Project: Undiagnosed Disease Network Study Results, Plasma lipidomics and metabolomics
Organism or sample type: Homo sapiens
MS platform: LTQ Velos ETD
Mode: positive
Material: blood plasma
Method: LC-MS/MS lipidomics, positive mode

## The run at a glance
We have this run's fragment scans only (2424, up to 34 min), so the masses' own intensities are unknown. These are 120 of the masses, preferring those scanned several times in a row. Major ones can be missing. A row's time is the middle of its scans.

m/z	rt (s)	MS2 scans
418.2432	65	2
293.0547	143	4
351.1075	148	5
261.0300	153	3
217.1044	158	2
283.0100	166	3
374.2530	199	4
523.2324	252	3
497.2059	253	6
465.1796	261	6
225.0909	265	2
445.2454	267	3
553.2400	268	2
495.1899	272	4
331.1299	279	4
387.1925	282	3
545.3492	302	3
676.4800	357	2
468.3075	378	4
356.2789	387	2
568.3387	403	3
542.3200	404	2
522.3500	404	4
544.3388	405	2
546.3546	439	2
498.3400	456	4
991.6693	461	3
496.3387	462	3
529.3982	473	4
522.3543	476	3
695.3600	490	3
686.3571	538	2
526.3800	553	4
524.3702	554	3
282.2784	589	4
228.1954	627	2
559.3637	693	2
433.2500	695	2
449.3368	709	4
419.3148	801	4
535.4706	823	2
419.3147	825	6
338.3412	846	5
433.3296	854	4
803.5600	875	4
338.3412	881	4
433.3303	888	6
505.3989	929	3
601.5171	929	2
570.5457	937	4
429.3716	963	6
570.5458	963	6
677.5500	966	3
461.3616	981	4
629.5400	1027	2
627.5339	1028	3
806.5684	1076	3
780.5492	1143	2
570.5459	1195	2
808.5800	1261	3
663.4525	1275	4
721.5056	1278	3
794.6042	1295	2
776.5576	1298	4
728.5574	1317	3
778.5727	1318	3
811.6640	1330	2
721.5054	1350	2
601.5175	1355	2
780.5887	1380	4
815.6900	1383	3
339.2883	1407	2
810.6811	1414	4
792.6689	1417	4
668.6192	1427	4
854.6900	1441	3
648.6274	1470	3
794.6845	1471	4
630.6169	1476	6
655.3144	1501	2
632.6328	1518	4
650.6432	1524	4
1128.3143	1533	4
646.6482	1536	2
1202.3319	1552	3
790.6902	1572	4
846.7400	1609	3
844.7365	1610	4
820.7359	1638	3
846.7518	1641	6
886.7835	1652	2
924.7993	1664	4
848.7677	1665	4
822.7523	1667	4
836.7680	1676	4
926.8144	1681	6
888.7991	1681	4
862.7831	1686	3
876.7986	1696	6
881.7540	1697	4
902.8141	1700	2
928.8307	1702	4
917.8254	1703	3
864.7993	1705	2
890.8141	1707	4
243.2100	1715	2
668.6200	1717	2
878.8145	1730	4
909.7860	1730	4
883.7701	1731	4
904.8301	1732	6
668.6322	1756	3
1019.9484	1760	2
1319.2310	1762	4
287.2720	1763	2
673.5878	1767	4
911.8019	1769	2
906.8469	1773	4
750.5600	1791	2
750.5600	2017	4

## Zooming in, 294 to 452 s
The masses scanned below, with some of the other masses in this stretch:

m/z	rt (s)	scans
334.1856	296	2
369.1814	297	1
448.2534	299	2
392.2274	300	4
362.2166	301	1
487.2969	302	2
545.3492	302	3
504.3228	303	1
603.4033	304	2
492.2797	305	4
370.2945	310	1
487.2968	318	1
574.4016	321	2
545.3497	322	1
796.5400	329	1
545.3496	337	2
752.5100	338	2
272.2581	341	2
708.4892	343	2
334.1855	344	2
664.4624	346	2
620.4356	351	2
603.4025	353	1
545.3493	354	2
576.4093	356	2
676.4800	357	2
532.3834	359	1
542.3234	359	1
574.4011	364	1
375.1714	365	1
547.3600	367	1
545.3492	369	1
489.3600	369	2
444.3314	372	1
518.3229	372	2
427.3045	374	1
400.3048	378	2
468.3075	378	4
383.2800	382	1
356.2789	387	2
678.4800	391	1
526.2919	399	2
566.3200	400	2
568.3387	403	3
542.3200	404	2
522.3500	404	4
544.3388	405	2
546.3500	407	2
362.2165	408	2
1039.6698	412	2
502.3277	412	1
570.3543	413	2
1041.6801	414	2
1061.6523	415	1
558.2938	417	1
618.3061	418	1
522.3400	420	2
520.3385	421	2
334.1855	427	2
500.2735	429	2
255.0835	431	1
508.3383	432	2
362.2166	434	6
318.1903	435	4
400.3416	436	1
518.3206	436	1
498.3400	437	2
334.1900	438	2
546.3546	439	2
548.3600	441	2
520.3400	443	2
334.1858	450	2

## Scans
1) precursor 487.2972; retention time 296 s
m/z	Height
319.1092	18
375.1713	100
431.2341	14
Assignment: [M+H]+ of C29H43O4P; best candidate, uncertain: CC(C)(C)c1cc2c(c(C(C)(C)C)c1)OP(=O)(O)Oc1c(cc(C(C)(C)C)cc1C(C)(C)C)C2. Confidence 0.53. Class: Organic phosphoric acids and derivatives.
Structure candidates for C29H43O4P [M+H]+, most likely first:
- CC(C)(C)c1cc2c(c(C(C)(C)C)c1)OP(=O)(O)Oc1c(cc(C(C)(C)C)cc1C(C)(C)C)C2, p=53%
- CC(C)(C)c1ccc2c(C(C)(C)C)c1Cc1c(C(C)(C)C)ccc(c1C(C)(C)C)OP(=O)(O)O2, p=4%
- COP1(=O)Oc2c(cc(C(C)(C)C)cc2C(C)(C)C)-c2cc(C(C)(C)C)cc(C(C)(C)C)c2O1, p=4%
- CC(C)(C)c1cc2c(c(C(C)(C)C)c1)Cc1c(cc(C(C)(C)C)cc1C(C)(C)C)OP(=O)(O)O2, p=4%
- other, p=35%
Peak assignments:
- 431.2341: C25H36O4P+ (C4H8 lost)
- 375.1713: C21H28O4P+ (C8H16 lost)
- 319.1092: C17H20O4P+ (C12H24 lost)

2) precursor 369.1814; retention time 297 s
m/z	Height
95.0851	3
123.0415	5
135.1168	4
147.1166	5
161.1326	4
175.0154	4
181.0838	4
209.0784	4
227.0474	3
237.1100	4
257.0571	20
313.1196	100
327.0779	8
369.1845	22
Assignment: Ion formula probably C21H25N2O4+. This scan alone may not settle the call.

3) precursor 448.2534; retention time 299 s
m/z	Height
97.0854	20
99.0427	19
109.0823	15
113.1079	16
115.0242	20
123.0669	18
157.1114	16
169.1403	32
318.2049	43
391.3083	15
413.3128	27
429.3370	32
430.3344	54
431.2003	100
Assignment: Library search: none. Formula: undetermined. Small ions: 113.1079 C6H13N2+.

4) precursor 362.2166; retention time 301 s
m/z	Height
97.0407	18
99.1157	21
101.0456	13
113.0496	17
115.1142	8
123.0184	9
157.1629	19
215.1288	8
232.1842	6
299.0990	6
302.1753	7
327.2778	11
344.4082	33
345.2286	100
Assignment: Ion formula C17H32NO7+; adduct and structure open. This scan alone may not settle the call. Much of the strong signal is not assigned to this ion.

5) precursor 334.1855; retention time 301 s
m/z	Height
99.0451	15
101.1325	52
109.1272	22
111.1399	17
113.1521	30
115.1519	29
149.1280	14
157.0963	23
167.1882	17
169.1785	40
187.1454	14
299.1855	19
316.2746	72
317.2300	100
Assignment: Ion formula C15H28NO7+; adduct and structure open. This scan alone may not settle the call. Much of the strong signal is not assigned to this ion.

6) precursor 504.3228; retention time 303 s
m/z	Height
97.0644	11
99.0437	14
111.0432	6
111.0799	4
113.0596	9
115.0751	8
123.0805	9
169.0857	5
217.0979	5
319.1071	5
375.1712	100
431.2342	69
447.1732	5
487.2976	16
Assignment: Ion formula probably C29H47NO4P+. Confidence 0.59.
Structure candidates for C29H43O4P [M+NH4]+, most likely first:
- CC(C)(C)c1cc2c(c(C(C)(C)C)c1)OP(=O)(O)Oc1c(cc(C(C)(C)C)cc1C(C)(C)C)C2, p=47%
- other, p=53%
Peak assignments:
- 487.2976: C29H44O4P+ (NH3 lost)
- 431.2342: C25H36O4P+ (C4H11N lost)
- 375.1712: C21H28O4P+ (C8H19N lost)
- 217.0979: C10H18O3P+
- 123.0805: C8H11O+
- 111.0799: C7H11O+
- 97.0644: C6H9O+

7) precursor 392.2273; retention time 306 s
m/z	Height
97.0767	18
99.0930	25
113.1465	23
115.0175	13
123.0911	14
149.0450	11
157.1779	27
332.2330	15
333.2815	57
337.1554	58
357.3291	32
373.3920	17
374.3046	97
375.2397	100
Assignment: Ion formula probably C18H34NO8+. This scan alone may not settle the call. Much of the strong signal is not assigned to this ion.

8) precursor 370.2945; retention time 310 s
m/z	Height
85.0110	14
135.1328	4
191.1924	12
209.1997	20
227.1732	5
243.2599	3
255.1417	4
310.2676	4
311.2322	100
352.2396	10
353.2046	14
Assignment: Ion formula probably C21H40NO4+. This scan alone may not settle the call.

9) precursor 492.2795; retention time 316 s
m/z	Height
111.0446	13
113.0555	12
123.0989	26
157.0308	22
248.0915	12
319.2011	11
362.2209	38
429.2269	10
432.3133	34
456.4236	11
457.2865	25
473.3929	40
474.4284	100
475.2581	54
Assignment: Ion formula C23H42NO10+; adduct and structure open. This scan alone may not settle the call.

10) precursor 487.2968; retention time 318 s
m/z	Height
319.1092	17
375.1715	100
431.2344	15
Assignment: [M+H]+ of C29H43O4P; best candidate, uncertain: CC(C)(C)c1cc2c(c(C(C)(C)C)c1)OP(=O)(O)Oc1c(cc(C(C)(C)C)cc1C(C)(C)C)C2. Confidence 0.54. Class: Organic phosphoric acids and derivatives.
Structure candidates for C29H43O4P [M+H]+, most likely first:
- CC(C)(C)c1cc2c(c(C(C)(C)C)c1)OP(=O)(O)Oc1c(cc(C(C)(C)C)cc1C(C)(C)C)C2, p=54%
- CC(C)(C)c1ccc2c(C(C)(C)C)c1Cc1c(C(C)(C)C)ccc(c1C(C)(C)C)OP(=O)(O)O2, p=4%
- COP1(=O)Oc2c(cc(C(C)(C)C)cc2C(C)(C)C)-c2cc(C(C)(C)C)cc(C(C)(C)C)c2O1, p=4%
- CC(C)(C)c1cc2c(c(C(C)(C)C)c1)Cc1c(cc(C(C)(C)C)cc1C(C)(C)C)OP(=O)(O)O2, p=4%
- other, p=34%
Peak assignments:
- 431.2344: C25H36O4P+ (C4H8 lost)
- 375.1715: C21H28O4P+ (C8H16 lost)
- 319.1092: C17H20O4P+ (C12H24 lost)

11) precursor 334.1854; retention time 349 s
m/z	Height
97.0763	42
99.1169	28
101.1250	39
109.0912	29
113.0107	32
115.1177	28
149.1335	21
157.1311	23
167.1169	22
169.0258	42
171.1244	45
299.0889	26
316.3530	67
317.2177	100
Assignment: Ion formula probably C15H28NO7+. This scan alone may not settle the call. Much of the strong signal is not assigned to this ion.

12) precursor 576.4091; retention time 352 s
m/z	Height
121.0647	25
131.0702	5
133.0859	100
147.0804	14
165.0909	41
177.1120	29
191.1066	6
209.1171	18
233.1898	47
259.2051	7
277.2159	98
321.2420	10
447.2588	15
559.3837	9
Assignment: [M+NH4]+ of C30H54O9; best candidate, uncertain: Anapoe-X-114, CC(C)(C)CC(C)(C)c1ccc(OCCOCCOCCOCCOCCOCCOCCOCCO)cc1. Confidence 0.61.
Structure candidates for C30H54O9 [M+NH4]+, most likely first:
- Anapoe-X-114, CC(C)(C)CC(C)(C)c1ccc(OCCOCCOCCOCCOCCOCCOCCOCCO)cc1, p=61%
- other, p=39%
Peak assignments:
- 559.3837: C30H55O9+ (NH3 lost)
- 447.2588: C22H39O9+ (C8H19N lost)
- 277.2159: C18H29O2+
- 259.2051: C18H27O+
- 233.1898: C16H25O+
- 209.1171: C12H17O3+
- 191.1066: C12H15O2+
- 177.1120: C8H17O4+
- 165.0909: C10H13O2+
- 147.0804: C10H11O+
- 133.0859: C6H13O3+
- 131.0702: C6H11O3+
- 121.0647: C8H9O+

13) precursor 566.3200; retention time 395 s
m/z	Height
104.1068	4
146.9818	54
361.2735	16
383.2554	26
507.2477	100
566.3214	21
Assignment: Probably LPC 20:4, C28H50NO7P, as [M+Na]+. Confidence 0.85.
Peak assignments:
- 566.3214: C28H50NNaO7P+ (precursor)
- 507.2477: C25H41NaO7P+ (C3H9N lost)
- 361.2735: C23H37O3+
- 146.9818: C2H5NaO4P+

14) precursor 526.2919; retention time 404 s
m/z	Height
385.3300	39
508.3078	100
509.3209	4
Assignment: Ion formula probably C30H36N7O2+. This scan alone may not settle the call. Much of the strong signal is not assigned to this ion.

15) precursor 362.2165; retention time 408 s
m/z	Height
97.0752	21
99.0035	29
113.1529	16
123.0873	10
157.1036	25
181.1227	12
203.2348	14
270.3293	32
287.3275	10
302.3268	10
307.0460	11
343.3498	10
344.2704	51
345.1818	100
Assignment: Ion formula probably C17H32NO7+. This scan alone may not settle the call. Much of the strong signal is not assigned to this ion.

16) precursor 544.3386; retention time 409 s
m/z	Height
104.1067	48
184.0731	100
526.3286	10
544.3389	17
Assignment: This mass peaks at the same time as that of scan 13, and together they fit one molecule, C28H50NO7P, as [M+Na]+ there and [M+H]+ here. lysophosphatidylcholine; LPC 20:4; C28H50NO7P; [M+H]+. Double-bond position and branching are not determined.
Peak assignments:
- 544.3389: C28H51NO7P+ (precursor)
- 526.3286: C28H49NO6P+ (H2O lost)
- 184.0731: C5H15NO4P+
- 104.1067: C5H14NO+

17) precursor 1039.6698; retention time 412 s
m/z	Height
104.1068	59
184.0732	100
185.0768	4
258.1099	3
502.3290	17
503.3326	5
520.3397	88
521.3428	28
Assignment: Ion formula probably C52H101N2O14P2+. Confidence 0.84.
Peak assignments:
- 184.0732: C5H15NO4P+
- 104.1068: C5H14NO+

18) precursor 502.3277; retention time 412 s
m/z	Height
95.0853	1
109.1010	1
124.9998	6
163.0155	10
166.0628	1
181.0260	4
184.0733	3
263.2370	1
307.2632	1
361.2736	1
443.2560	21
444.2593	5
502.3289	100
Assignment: Probably LPC O-18:4, C26H48NO6P, as [M+H]+. Confidence 0.87.
Peak assignments:
- 502.3289: C26H49NO6P+ (precursor)
- 443.2560: C23H40O6P+ (C3H9N lost)
- 361.2736: C23H37O3+
- 307.2632: C20H35O2+ (C6H14NO4P lost)
- 263.2370: C18H31O+
- 184.0733: C5H15NO4P+
- 181.0260: C5H10O5P+
- 163.0155: C5H8O4P+
- 124.9998: C2H6O4P+
- 95.0853: C7H11+

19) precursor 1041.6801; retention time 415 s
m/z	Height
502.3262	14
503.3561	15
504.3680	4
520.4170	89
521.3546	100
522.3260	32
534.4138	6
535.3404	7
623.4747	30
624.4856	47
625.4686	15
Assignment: Ion formula probably C52H101N2O14P2+. What was isolated is the M+2 isotope of that ion.

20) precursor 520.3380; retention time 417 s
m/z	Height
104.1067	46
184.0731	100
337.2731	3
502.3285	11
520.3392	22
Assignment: lysophosphatidylcholine; LPC 18:2; C26H50NO7P; [M+H]+.
Peak assignments:
- 520.3392: C26H51NO7P+ (precursor)
- 502.3285: C26H49NO6P+ (H2O lost)
- 184.0731: C5H15NO4P+
- 104.1067: C5H14NO+

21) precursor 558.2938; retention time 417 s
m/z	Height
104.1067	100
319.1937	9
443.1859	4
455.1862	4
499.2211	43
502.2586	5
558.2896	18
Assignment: Appears at about the same time as scan 20, and the two masses fit one molecule, C26H50NO7P, as [M+H]+ there and [M+K]+ here. Probably LPC 18:2, C26H50NO7P, as [M+K]+. Another ion of the same compound would help confirm this. Confidence 0.79.
Peak assignments:
- 558.2896: C26H50KNO7P+ (precursor)
- 499.2211: C23H41KO7P+ (C3H9N lost)
- 104.1067: C5H14NO+

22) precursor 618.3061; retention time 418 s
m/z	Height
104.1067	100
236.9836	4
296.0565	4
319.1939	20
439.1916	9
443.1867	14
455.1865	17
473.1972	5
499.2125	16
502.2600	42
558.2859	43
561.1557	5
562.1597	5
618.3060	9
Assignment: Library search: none. Formula: undetermined. Precursor loses C2H4O2 to 558.2859. Small ions: 104.1067 C5H14NO+. Commonly read as 104.1067 (choline), though other structures fit.

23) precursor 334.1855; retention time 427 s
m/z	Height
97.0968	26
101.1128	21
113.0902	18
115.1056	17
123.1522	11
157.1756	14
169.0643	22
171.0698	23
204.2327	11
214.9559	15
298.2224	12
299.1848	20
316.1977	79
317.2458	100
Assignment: Ion formula C15H28NO7+; adduct and structure open. This scan alone may not settle the call.

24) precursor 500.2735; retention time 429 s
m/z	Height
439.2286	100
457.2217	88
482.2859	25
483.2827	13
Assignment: Ion formula C23H44NNaO7P+; adduct and structure open. This scan alone may not settle the call. Much of the strong signal is not assigned to this ion.

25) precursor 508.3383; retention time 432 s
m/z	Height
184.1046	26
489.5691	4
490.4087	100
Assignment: Ion formula probably C25H51NO7P+. This scan alone may not settle the call. Much of the strong signal is not assigned to this ion.

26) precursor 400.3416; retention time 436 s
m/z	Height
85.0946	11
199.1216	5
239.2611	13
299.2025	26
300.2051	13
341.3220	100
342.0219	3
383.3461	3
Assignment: Ion formula probably C23H46NO4+.

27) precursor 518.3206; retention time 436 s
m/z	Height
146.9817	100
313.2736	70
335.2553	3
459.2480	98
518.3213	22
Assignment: A weak lead: LPC 16:0, C24H50NO7P, [M+Na]+. Confidence 0.64.
Peak assignments:
- 518.3213: C24H50NNaO7P+ (precursor)
- 459.2480: C21H41NaO7P+ (C3H9N lost)
- 313.2736: C19H37O3+
- 146.9817: C2H5NaO4P+

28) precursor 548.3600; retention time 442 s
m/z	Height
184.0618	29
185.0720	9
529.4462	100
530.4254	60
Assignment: Ion formula probably C28H53NO7P+. What was isolated is the M+2 isotope of that ion.

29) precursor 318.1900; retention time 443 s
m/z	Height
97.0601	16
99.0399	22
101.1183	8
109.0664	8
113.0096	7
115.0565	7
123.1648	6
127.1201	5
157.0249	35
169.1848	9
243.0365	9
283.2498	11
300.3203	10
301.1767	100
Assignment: Ion formula C15H28NO6+; adduct and structure open. This scan alone may not settle the call. Much of the strong signal is not assigned to this ion.

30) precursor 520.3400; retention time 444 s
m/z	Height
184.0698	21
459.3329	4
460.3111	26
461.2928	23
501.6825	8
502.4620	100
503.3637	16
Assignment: Ion formula probably C26H51NO7P+. This scan alone may not settle the call. Much of the strong signal is not assigned to this ion.

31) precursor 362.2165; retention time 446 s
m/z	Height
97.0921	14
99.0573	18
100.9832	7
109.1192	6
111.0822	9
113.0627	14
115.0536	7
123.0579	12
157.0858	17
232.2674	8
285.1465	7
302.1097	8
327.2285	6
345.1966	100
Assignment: Ion formula C17H32NO7+; adduct and structure open. This scan alone may not settle the call.

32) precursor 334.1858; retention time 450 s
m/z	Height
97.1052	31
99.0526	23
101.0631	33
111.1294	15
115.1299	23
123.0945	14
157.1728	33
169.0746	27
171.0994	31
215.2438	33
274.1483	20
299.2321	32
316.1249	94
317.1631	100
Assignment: Ion formula probably C15H28NO7+. This scan alone may not settle the call.

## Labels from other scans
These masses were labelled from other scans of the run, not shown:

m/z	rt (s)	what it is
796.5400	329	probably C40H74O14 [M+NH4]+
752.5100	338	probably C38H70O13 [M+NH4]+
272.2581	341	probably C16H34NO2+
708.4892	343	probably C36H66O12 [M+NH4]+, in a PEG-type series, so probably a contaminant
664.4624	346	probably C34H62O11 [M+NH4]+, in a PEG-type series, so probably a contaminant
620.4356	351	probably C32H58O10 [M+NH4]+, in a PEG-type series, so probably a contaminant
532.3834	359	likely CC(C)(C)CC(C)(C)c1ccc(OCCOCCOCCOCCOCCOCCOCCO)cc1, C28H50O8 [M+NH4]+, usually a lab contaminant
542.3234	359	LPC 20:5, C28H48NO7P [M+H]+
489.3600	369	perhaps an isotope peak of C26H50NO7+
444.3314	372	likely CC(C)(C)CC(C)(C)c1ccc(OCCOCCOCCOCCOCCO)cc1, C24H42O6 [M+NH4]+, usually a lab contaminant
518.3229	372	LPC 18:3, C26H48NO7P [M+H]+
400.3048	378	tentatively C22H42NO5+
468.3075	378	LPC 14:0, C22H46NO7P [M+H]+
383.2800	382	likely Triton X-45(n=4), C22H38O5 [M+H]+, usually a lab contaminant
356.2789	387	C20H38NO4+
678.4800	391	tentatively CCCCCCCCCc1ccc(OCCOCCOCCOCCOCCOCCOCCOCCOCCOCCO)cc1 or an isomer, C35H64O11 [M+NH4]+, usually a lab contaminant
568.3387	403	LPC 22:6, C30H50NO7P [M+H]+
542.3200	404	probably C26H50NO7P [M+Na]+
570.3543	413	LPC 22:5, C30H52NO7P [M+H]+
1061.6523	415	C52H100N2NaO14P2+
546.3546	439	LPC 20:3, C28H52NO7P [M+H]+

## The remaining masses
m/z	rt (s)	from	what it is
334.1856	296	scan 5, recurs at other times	probably C15H28NO7+ (the spectrum may be mixed) (perhaps background, or a peak's tail)
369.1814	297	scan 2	tentatively C21H25N2O4+
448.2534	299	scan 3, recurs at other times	unknown (perhaps background, or a peak's tail)
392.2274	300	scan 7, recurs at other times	tentatively C18H34NO8+ (the spectrum may be mixed) (perhaps background, or a peak's tail)
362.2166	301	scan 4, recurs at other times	probably C17H32NO7+ (the spectrum may be mixed) (perhaps background, or a peak's tail)
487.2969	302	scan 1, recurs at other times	tentatively CC(C)(C)c1cc2c(c(C(C)(C)C)c1)OP(=O)(O)Oc1c(cc(C(C)(C)C)cc1C(C)(C)C)C2, C29H43O4P [M+H]+, usually a lab contaminant (perhaps background, or a peak's tail)
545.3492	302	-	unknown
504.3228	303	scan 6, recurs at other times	tentatively C29H47NO4P+ (perhaps background, or a peak's tail)
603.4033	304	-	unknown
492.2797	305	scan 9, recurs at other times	probably C23H42NO10+ (perhaps background, or a peak's tail)
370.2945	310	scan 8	tentatively C21H40NO4+
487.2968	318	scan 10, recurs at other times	tentatively CC(C)(C)c1cc2c(c(C(C)(C)C)c1)OP(=O)(O)Oc1c(cc(C(C)(C)C)cc1C(C)(C)C)C2, C29H43O4P [M+H]+, usually a lab contaminant (perhaps background, or a peak's tail)
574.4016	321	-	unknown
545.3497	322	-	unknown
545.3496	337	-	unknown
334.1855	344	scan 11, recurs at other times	tentatively C15H28NO7+ (the spectrum may be mixed) (perhaps background, or a peak's tail)
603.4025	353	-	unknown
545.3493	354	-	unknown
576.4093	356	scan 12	tentatively Anapoe-X-114, C30H54O9 [M+NH4]+, usually a lab contaminant
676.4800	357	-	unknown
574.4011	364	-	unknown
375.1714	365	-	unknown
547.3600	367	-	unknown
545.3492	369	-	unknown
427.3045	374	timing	probably [M+H]+ of the molecule that gives 444.3314 (likely CC(C)(C)CC(C)(C)c1ccc(OCCOCCOCCOCCOCCO)cc1), usually a lab contaminant
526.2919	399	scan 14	tentatively C30H36N7O2+ (the spectrum may be mixed)
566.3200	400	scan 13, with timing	probably [M+Na]+ of the molecule that gives 544.3388 (LPC 20:4)
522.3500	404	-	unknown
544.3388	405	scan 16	LPC 20:4, C28H50NO7P [M+H]+
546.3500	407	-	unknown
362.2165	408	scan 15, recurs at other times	tentatively C17H32NO7+ (the spectrum may be mixed) (perhaps background, or a peak's tail)
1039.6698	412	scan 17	tentatively C52H101N2O14P2+
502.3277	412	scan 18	likely LPC O-18:4, C26H48NO6P [M+H]+
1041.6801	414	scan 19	perhaps an isotope peak of C52H101N2O14P2+
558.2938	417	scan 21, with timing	probably [M+K]+ of the molecule that gives 520.3385 (LPC 18:2)
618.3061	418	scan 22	unknown
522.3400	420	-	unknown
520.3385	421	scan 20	LPC 18:2, C26H50NO7P [M+H]+
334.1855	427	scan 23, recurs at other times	probably C15H28NO7+ (perhaps background, or a peak's tail)
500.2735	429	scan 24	probably C23H44NNaO7P+ (the spectrum may be mixed)
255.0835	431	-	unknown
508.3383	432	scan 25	tentatively C25H51NO7P+ (the spectrum may be mixed)
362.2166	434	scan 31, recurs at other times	probably C17H32NO7+ (perhaps background, or a peak's tail)
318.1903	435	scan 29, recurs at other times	probably C15H28NO6+ (the spectrum may be mixed) (perhaps background, or a peak's tail)
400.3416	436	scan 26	tentatively C23H46NO4+
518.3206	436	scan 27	tentatively LPC 16:0, C24H50NO7P [M+Na]+
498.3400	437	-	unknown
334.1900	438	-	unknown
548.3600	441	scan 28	perhaps an isotope peak of C28H53NO7P+
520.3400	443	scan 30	tentatively C26H51NO7P+ (the spectrum may be mixed)
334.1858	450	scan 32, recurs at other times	tentatively C15H28NO7+ (perhaps background, or a peak's tail)

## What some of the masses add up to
- At 372 s, 2 masses probably come from one molecule, likely CC(C)(C)CC(C)(C)c1ccc(OCCOCCOCCOCCOCCO)cc1 (C24H42O6), usually a lab contaminant: 444.3314 [M+NH4]+ and 427.3045 [M+H]+.
- At 405 s, 2 masses probably come from one molecule, LPC 20:4 (C28H50NO7P): 544.3388 [M+H]+ and 566.3200 [M+Na]+.
- At 421 s, 2 masses probably come from one molecule, LPC 18:2 (C26H50NO7P): 520.3385 [M+H]+ and 558.2938 [M+K]+.